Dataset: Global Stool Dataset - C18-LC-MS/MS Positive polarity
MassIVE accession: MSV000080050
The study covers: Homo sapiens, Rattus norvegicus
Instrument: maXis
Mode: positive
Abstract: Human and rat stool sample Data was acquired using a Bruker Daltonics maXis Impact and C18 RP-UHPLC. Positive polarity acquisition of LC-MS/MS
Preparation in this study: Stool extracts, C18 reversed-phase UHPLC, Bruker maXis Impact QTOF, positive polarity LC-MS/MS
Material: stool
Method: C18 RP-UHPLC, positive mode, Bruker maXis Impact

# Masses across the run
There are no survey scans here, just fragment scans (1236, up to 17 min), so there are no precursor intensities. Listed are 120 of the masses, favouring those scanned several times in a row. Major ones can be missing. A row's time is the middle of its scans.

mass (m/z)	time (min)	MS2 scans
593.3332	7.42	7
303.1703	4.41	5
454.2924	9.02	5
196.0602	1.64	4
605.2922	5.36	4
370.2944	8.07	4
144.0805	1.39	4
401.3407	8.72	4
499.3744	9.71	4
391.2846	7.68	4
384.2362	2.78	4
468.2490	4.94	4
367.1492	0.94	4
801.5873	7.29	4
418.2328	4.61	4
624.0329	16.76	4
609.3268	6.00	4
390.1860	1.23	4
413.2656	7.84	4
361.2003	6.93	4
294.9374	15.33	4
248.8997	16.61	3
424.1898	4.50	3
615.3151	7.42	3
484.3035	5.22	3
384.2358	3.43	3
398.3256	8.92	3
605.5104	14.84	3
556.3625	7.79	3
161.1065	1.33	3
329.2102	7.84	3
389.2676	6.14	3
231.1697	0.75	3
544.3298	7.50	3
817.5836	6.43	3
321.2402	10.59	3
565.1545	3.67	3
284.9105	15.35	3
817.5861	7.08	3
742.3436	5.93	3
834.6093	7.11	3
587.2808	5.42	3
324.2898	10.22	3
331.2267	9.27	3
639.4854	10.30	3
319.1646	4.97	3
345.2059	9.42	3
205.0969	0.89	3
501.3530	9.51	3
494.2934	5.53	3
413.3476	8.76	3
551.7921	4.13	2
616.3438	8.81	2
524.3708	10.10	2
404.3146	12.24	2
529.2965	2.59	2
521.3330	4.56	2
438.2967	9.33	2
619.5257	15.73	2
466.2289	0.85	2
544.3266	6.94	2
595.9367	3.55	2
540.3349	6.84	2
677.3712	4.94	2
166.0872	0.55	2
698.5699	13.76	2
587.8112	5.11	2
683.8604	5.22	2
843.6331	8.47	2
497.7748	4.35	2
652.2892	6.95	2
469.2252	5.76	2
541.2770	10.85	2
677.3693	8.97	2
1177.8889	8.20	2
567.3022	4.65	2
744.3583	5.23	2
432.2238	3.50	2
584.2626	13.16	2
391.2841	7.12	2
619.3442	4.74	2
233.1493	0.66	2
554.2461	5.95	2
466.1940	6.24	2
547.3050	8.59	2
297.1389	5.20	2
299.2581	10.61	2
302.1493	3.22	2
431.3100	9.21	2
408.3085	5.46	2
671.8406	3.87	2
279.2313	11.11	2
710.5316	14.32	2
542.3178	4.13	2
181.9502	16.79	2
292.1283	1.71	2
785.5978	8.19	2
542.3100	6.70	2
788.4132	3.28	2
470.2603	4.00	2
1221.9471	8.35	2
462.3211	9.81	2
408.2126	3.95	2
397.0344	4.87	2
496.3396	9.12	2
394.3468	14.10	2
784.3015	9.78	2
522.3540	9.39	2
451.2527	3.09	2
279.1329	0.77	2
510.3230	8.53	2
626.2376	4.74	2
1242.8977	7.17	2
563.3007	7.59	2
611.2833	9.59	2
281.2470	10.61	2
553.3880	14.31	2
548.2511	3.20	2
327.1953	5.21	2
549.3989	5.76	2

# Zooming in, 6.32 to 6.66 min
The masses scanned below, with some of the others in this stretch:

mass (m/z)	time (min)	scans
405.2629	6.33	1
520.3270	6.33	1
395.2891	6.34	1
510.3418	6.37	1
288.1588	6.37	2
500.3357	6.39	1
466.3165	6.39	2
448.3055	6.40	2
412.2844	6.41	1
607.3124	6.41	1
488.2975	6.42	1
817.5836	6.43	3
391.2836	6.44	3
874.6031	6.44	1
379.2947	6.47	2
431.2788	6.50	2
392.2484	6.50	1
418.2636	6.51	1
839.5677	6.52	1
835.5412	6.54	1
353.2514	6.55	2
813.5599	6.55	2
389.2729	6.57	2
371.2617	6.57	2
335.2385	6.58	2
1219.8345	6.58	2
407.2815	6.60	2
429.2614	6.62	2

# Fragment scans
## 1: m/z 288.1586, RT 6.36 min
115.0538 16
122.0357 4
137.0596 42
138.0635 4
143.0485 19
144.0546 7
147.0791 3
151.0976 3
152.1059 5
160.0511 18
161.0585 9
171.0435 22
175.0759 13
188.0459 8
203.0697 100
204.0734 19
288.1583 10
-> Ion formula C17H22NO3+; adduct and structure open. Confidence 1.00. Class: Phenols.
Peak formulas, by exact mass:
- 115.0538 C9H7+
- 137.0596 C8H9O2+
- 143.0485 C10H7O+
- 152.1059 C9H14NO+
- 160.0511 C10H8O2+•
- 161.0585 C10H9O2+
- 171.0435 C11H7O2+
- 203.0697 C12H11O3+ loss of C5H11N
- 288.1583 C17H22NO3+ precursor

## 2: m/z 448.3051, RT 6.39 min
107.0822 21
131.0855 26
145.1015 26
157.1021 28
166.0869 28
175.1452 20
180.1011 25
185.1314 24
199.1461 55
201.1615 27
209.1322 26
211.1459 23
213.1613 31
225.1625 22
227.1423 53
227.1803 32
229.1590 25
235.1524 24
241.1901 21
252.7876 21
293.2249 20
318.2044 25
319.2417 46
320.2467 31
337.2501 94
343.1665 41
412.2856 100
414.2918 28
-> Ion formula C26H42NO5+; adduct and structure open. Confidence 1.00. Class: Steroids and steroid derivatives.
Peak formulas, by exact mass:
- 131.0855 C10H11+
- 145.1015 C11H13+
- 180.1011 C10H14NO2+
- 185.1314 C14H17+
- 209.1322 C16H17+
- 225.1625 C17H21+
- 227.1423 C16H19O+
- 229.1590 C16H21O+
- 235.1524 C11H23O5+
- 318.2044 C19H28NO3+
- 319.2417 C24H31+
- 337.2501 C24H33O+
- 412.2856 C26H38NO3+ loss of 2 H2O

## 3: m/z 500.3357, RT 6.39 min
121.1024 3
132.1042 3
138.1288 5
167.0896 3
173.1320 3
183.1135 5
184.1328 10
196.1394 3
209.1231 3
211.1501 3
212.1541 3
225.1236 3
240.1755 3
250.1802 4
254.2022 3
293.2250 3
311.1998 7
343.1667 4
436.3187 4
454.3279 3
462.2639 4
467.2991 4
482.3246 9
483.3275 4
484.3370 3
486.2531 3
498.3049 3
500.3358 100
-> Best ion formula, uncertain: C30H46NO5+.

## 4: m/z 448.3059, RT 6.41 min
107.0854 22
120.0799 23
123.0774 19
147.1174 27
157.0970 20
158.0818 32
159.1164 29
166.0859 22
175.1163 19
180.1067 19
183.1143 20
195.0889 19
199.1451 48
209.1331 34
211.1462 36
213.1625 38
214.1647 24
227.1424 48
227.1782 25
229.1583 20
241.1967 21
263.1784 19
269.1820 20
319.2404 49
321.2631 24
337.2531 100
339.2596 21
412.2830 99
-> Ion formula C26H42NO5+; adduct and structure open. Confidence 1.00. Class: Steroids and steroid derivatives.
Peak formulas, by exact mass:
- 107.0854 C8H11+
- 120.0799 C8H10N+
- 147.1174 C11H15+
- 159.1164 C12H15+
- 166.0859 C9H12NO2+
- 195.0889 C10H13NO3+•
- 209.1331 C16H17+
- 211.1462 C16H19+
- 213.1625 C16H21+
- 227.1424 C16H19O+
- 227.1782 C17H23+
- 229.1583 C16H21O+
- 319.2404 C24H31+
- 321.2631 C17H37O5+
- 337.2531 C24H33O+
- 412.2830 C26H38NO3+ loss of 2 H2O

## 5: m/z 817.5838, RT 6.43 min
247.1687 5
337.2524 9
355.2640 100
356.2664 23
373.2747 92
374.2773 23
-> Ion formula C48H81O10+; adduct and structure open. Confidence 1.00. Class: Steroids and steroid derivatives.
Peak formulas, by exact mass:
- 247.1687 C16H23O2+
- 337.2524 C24H33O+
- 355.2640 C24H35O2+
- 373.2747 C24H37O3+

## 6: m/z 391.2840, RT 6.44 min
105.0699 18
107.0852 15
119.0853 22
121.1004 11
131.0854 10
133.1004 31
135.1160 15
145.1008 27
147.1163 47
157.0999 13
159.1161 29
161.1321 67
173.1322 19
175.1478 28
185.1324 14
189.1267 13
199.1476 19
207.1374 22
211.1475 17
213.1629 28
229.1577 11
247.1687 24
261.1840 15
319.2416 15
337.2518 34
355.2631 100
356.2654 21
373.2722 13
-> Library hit: cholic acid; C24H40O5; [M+H-H2O]+; CC(CCC(=O)O)C1CCC2C3C(O)CC4CC(O)CCC4(C)C3CC(O)C12C.
Peak formulas, by exact mass:
- 105.0699 C8H9+
- 107.0852 C8H11+
- 119.0853 C9H11+
- 121.1004 C9H13+
- 131.0854 C10H11+
- 133.1004 C10H13+
- 135.1160 C10H15+
- 145.1008 C11H13+
- 147.1163 C11H15+
- 157.0999 C12H13+
- 159.1161 C12H15+
- 161.1321 C12H17+
- 173.1322 C13H17+
- 175.1478 C13H19+
- 185.1324 C14H17+
- 189.1267 C13H17O+
- 199.1476 C15H19+
- 207.1374 C13H19O2+
- 211.1475 C16H19+
- 213.1629 C16H21+
- 229.1577 C16H21O+
- 247.1687 C16H23O2+
- 261.1840 C17H25O2+
- 319.2416 C24H31+
- 337.2518 C24H33O+ loss of 3 H2O
- 355.2631 C24H35O2+ loss of 2 H2O
- 373.2722 C24H37O3+ loss of H2O

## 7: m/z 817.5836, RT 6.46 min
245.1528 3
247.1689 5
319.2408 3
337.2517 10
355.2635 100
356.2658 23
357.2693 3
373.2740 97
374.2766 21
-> Elutes with scan 6, and together they fit one molecule, C24H40O5, as [M+H-H2O]+ there and [2M+H]+ here. So this ion is probably C48H81O10+.
Peak formulas, by exact mass:
- 247.1689 C16H23O2+
- 337.2517 C24H33O+
- 355.2635 C24H35O2+
- 373.2740 C24H37O3+

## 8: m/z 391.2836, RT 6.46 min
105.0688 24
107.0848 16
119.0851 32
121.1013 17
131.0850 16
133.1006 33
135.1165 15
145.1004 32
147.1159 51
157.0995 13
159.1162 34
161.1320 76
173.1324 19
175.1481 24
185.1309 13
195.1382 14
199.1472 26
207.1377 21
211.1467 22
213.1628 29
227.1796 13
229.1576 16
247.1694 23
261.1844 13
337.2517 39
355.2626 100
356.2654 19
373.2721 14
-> [M+H-H2O]+ of cholic acid (C24H40O5); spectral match. CC(CCC(=O)O)C1CCC2C3C(O)CC4CC(O)CCC4(C)C3CC(O)C12C.
Peak formulas, by exact mass:
- 105.0688 C8H9+
- 107.0848 C8H11+
- 119.0851 C9H11+
- 121.1013 C9H13+
- 131.0850 C10H11+
- 133.1006 C10H13+
- 135.1165 C10H15+
- 145.1004 C11H13+
- 147.1159 C11H15+
- 159.1162 C12H15+
- 161.1320 C12H17+
- 173.1324 C13H17+
- 175.1481 C13H19+
- 185.1309 C14H17+
- 195.1382 C12H19O2+
- 199.1472 C15H19+
- 207.1377 C13H19O2+
- 211.1467 C16H19+
- 213.1628 C16H21+
- 227.1796 C17H23+
- 229.1576 C16H21O+
- 247.1694 C16H23O2+
- 261.1844 C17H25O2+
- 337.2517 C24H33O+ loss of 3 H2O
- 355.2626 C24H35O2+ loss of 2 H2O
- 373.2721 C24H37O3+ loss of H2O

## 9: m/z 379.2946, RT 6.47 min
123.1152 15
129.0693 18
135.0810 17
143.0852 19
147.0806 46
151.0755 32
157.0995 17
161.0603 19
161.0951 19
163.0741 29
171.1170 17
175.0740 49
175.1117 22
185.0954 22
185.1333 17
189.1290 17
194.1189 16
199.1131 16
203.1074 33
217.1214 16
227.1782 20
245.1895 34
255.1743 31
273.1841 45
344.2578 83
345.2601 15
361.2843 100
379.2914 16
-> Best ion formula, uncertain: C22H39N2O3+. Confidence 0.54.
Peak formulas, by exact mass:
- 129.0693 C10H9+
- 143.0852 C11H11+
- 147.0806 C10H11O+
- 151.0755 C9H11O2+
- 161.0951 C11H13O+
- 163.0741 C10H11O2+
- 171.1170 C13H15+
- 175.0740 C11H11O2+
- 175.1117 C12H15O+
- 185.0954 C13H13O+
- 245.1895 C17H25O+
- 344.2578 C22H34NO2+ loss of H2O + NH3
- 361.2843 C22H37N2O2+ loss of H2O
- 379.2914 C22H39N2O3+ precursor

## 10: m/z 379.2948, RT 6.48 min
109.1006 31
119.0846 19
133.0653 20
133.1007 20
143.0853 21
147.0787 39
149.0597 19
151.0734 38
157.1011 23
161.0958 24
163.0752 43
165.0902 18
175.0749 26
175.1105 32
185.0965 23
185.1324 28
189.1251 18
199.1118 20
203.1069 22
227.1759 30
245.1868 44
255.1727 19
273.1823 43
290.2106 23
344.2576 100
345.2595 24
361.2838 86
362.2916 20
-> Best ion formula, uncertain: C22H39N2O3+. Confidence 0.54.
Peak formulas, by exact mass:
- 109.1006 C8H13+
- 119.0846 C9H11+
- 133.0653 C9H9O+
- 133.1007 C10H13+
- 143.0853 C11H11+
- 149.0597 C9H9O2+
- 157.1011 C12H13+
- 161.0958 C11H13O+
- 163.0752 C10H11O2+
- 165.0902 C10H13O2+
- 175.0749 C11H11O2+
- 175.1105 C12H15O+
- 185.0965 C13H13O+
- 185.1324 C14H17+
- 199.1118 C14H15O+
- 203.1069 C13H15O2+
- 227.1759 C12H23N2O2+
- 290.2106 C18H28NO2+ loss of C4H11NO
- 344.2576 C22H34NO2+ loss of H2O + NH3
- 361.2838 C22H37N2O2+ loss of H2O
- 362.2916 C22H38N2O2+•

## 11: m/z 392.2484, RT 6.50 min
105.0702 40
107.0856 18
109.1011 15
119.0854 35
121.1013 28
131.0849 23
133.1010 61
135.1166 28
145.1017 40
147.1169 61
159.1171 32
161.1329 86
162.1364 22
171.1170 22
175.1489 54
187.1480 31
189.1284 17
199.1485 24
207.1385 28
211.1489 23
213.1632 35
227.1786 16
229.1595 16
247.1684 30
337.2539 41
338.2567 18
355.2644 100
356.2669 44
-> Small ions: 171.1170 C13H15+, 161.1329 C12H17+, 159.1171 C12H15+, 147.1169 C11H15+, 145.1017 C11H13+, 135.1166 C10H15+, 133.1010 C10H13+, 131.0849 C10H11+, 121.1013 C9H13+, 119.0854 C9H11+, 109.1011 C8H13+, 107.0856 C8H11+, 105.0702 C8H9+.

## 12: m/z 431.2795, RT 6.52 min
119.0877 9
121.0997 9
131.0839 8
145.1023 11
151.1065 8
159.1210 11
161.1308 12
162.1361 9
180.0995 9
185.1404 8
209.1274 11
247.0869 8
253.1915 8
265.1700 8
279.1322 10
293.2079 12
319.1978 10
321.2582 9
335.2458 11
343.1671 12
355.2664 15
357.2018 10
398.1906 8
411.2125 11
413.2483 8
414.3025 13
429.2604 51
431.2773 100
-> Best ion formula, uncertain: C26H39O5+.

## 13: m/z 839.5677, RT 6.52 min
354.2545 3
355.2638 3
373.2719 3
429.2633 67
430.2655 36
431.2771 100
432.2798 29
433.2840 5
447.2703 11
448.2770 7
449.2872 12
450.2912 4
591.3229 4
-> Comes out with scan 6, and together they fit one molecule, C24H40O5, as [M+H-H2O]+ there and [2M+Na]+ here. That would make the ion C48H80NaO10+.
Peak formulas, by exact mass:
- 429.2633 C26H37O5+

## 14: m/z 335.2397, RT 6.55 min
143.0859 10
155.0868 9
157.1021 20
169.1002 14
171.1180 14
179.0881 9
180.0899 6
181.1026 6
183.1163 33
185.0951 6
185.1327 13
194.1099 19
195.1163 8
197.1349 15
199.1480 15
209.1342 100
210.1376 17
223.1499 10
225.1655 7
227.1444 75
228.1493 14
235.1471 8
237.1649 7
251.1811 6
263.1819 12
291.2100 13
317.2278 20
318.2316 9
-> Candidate ion formulas, none certain: C21H35OS+, score 0.40. Precursor loses H2O to 317.2278.

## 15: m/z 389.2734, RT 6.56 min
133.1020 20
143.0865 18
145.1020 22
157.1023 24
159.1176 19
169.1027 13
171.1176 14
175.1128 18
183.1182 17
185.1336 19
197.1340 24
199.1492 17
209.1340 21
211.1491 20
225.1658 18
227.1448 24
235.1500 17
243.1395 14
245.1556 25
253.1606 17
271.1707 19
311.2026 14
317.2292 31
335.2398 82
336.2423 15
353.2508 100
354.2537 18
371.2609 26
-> Precursor loses H2O to 371.2609, 2 H2O to 353.2508, 3 H2O to 335.2398.

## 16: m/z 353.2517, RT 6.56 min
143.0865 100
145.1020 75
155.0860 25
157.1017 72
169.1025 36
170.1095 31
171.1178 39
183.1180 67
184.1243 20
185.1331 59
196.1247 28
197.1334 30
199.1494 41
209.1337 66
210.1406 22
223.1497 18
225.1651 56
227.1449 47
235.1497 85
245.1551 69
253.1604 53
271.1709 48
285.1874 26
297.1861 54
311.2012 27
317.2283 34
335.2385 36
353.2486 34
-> Precursor loses 2 H2O to 317.2283, C5H8 to 285.1874.

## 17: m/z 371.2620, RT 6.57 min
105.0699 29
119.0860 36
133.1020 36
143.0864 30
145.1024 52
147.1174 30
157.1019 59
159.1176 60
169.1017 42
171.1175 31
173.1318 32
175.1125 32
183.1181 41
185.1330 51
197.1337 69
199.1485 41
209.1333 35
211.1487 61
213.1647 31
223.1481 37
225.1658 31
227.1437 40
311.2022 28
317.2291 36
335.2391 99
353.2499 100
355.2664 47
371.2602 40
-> Precursor loses H2O to 353.2499, 2 H2O to 335.2391, 3 H2O to 317.2291. Small ions: 169.1017 C13H13+, 147.1174 C11H15+, 119.0860 C9H11+, 105.0699 C8H9+.

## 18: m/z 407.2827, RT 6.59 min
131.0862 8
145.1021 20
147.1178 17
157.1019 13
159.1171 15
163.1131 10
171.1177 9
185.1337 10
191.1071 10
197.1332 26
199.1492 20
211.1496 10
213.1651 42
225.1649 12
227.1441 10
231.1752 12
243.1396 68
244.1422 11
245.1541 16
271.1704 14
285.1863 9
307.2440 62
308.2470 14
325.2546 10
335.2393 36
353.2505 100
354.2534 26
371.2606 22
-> Precursor loses 2 H2O to 371.2606, 3 H2O to 353.2505. Small ions: 159.1171 C12H15+.

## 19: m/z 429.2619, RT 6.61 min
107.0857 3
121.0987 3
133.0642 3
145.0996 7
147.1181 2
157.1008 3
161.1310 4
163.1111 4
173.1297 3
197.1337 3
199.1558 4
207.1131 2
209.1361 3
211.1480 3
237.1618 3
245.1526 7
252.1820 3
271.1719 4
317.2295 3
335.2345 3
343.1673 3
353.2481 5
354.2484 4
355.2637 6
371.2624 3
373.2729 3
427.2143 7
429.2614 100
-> Best ion formula, uncertain: C24H38NaO5+.

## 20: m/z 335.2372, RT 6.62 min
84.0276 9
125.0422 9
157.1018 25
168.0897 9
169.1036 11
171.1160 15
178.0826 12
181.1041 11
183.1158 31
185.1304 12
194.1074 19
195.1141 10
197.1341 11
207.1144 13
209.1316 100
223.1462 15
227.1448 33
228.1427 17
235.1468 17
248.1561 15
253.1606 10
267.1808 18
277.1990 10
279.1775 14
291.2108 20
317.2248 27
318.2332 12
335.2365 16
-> Ion formula C24H31O+; adduct and structure open. Confidence 0.90.
Peak formulas, by exact mass:
- 171.1160 C13H15+
- 183.1158 C14H15+
- 194.1074 C15H14+•
- 209.1316 C16H17+
- 223.1462 C17H19+
- 235.1468 C18H19+
- 248.1561 C19H20+•
- 291.2108 C22H27+ loss of C2H4O
- 317.2248 C24H29+ loss of H2O
- 318.2332 C24H30+•
- 335.2365 C24H31O+ precursor

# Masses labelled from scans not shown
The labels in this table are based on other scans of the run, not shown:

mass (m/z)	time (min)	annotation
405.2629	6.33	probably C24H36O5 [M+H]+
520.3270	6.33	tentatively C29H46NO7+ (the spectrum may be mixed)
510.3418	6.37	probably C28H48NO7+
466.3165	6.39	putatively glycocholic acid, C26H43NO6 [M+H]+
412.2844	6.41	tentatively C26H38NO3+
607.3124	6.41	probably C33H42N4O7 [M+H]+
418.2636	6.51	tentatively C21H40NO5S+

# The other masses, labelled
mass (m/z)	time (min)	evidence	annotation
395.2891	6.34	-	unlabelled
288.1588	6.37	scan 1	C17H22NO3+
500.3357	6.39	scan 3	tentatively C30H46NO5+
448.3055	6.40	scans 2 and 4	C26H42NO5+
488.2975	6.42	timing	probably [M+Na]+ of the molecule that gives 466.3165 (putatively glycocholic acid)
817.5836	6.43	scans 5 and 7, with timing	probably [2M+H]+ of the molecule that gives 391.2836 (putatively cholic acid)
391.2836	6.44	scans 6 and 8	putatively cholic acid, C24H40O5 [M+H-H2O]+
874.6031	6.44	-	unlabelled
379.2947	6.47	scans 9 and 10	tentatively C22H39N2O3+
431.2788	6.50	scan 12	tentatively C26H39O5+
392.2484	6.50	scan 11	unlabelled
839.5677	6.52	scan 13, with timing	probably [2M+Na]+ of the molecule that gives 391.2836 (putatively cholic acid)
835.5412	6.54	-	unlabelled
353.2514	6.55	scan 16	unlabelled
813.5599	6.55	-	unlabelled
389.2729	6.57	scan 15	unlabelled
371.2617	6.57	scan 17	unlabelled
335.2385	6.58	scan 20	C24H31O+
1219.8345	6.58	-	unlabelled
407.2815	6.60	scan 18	unlabelled
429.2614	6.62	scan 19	tentatively C24H38NaO5+

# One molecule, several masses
- At 6.39 min, 2 masses probably come from one molecule, putatively glycocholic acid (C26H43NO6): 466.3165 [M+H]+ and 488.2975 [M+Na]+.
- At 6.44 min, 3 masses probably come from one molecule, putatively cholic acid (C24H40O5): 391.2836 [M+H-H2O]+, 817.5836 [2M+H]+ and 839.5677 [2M+Na]+.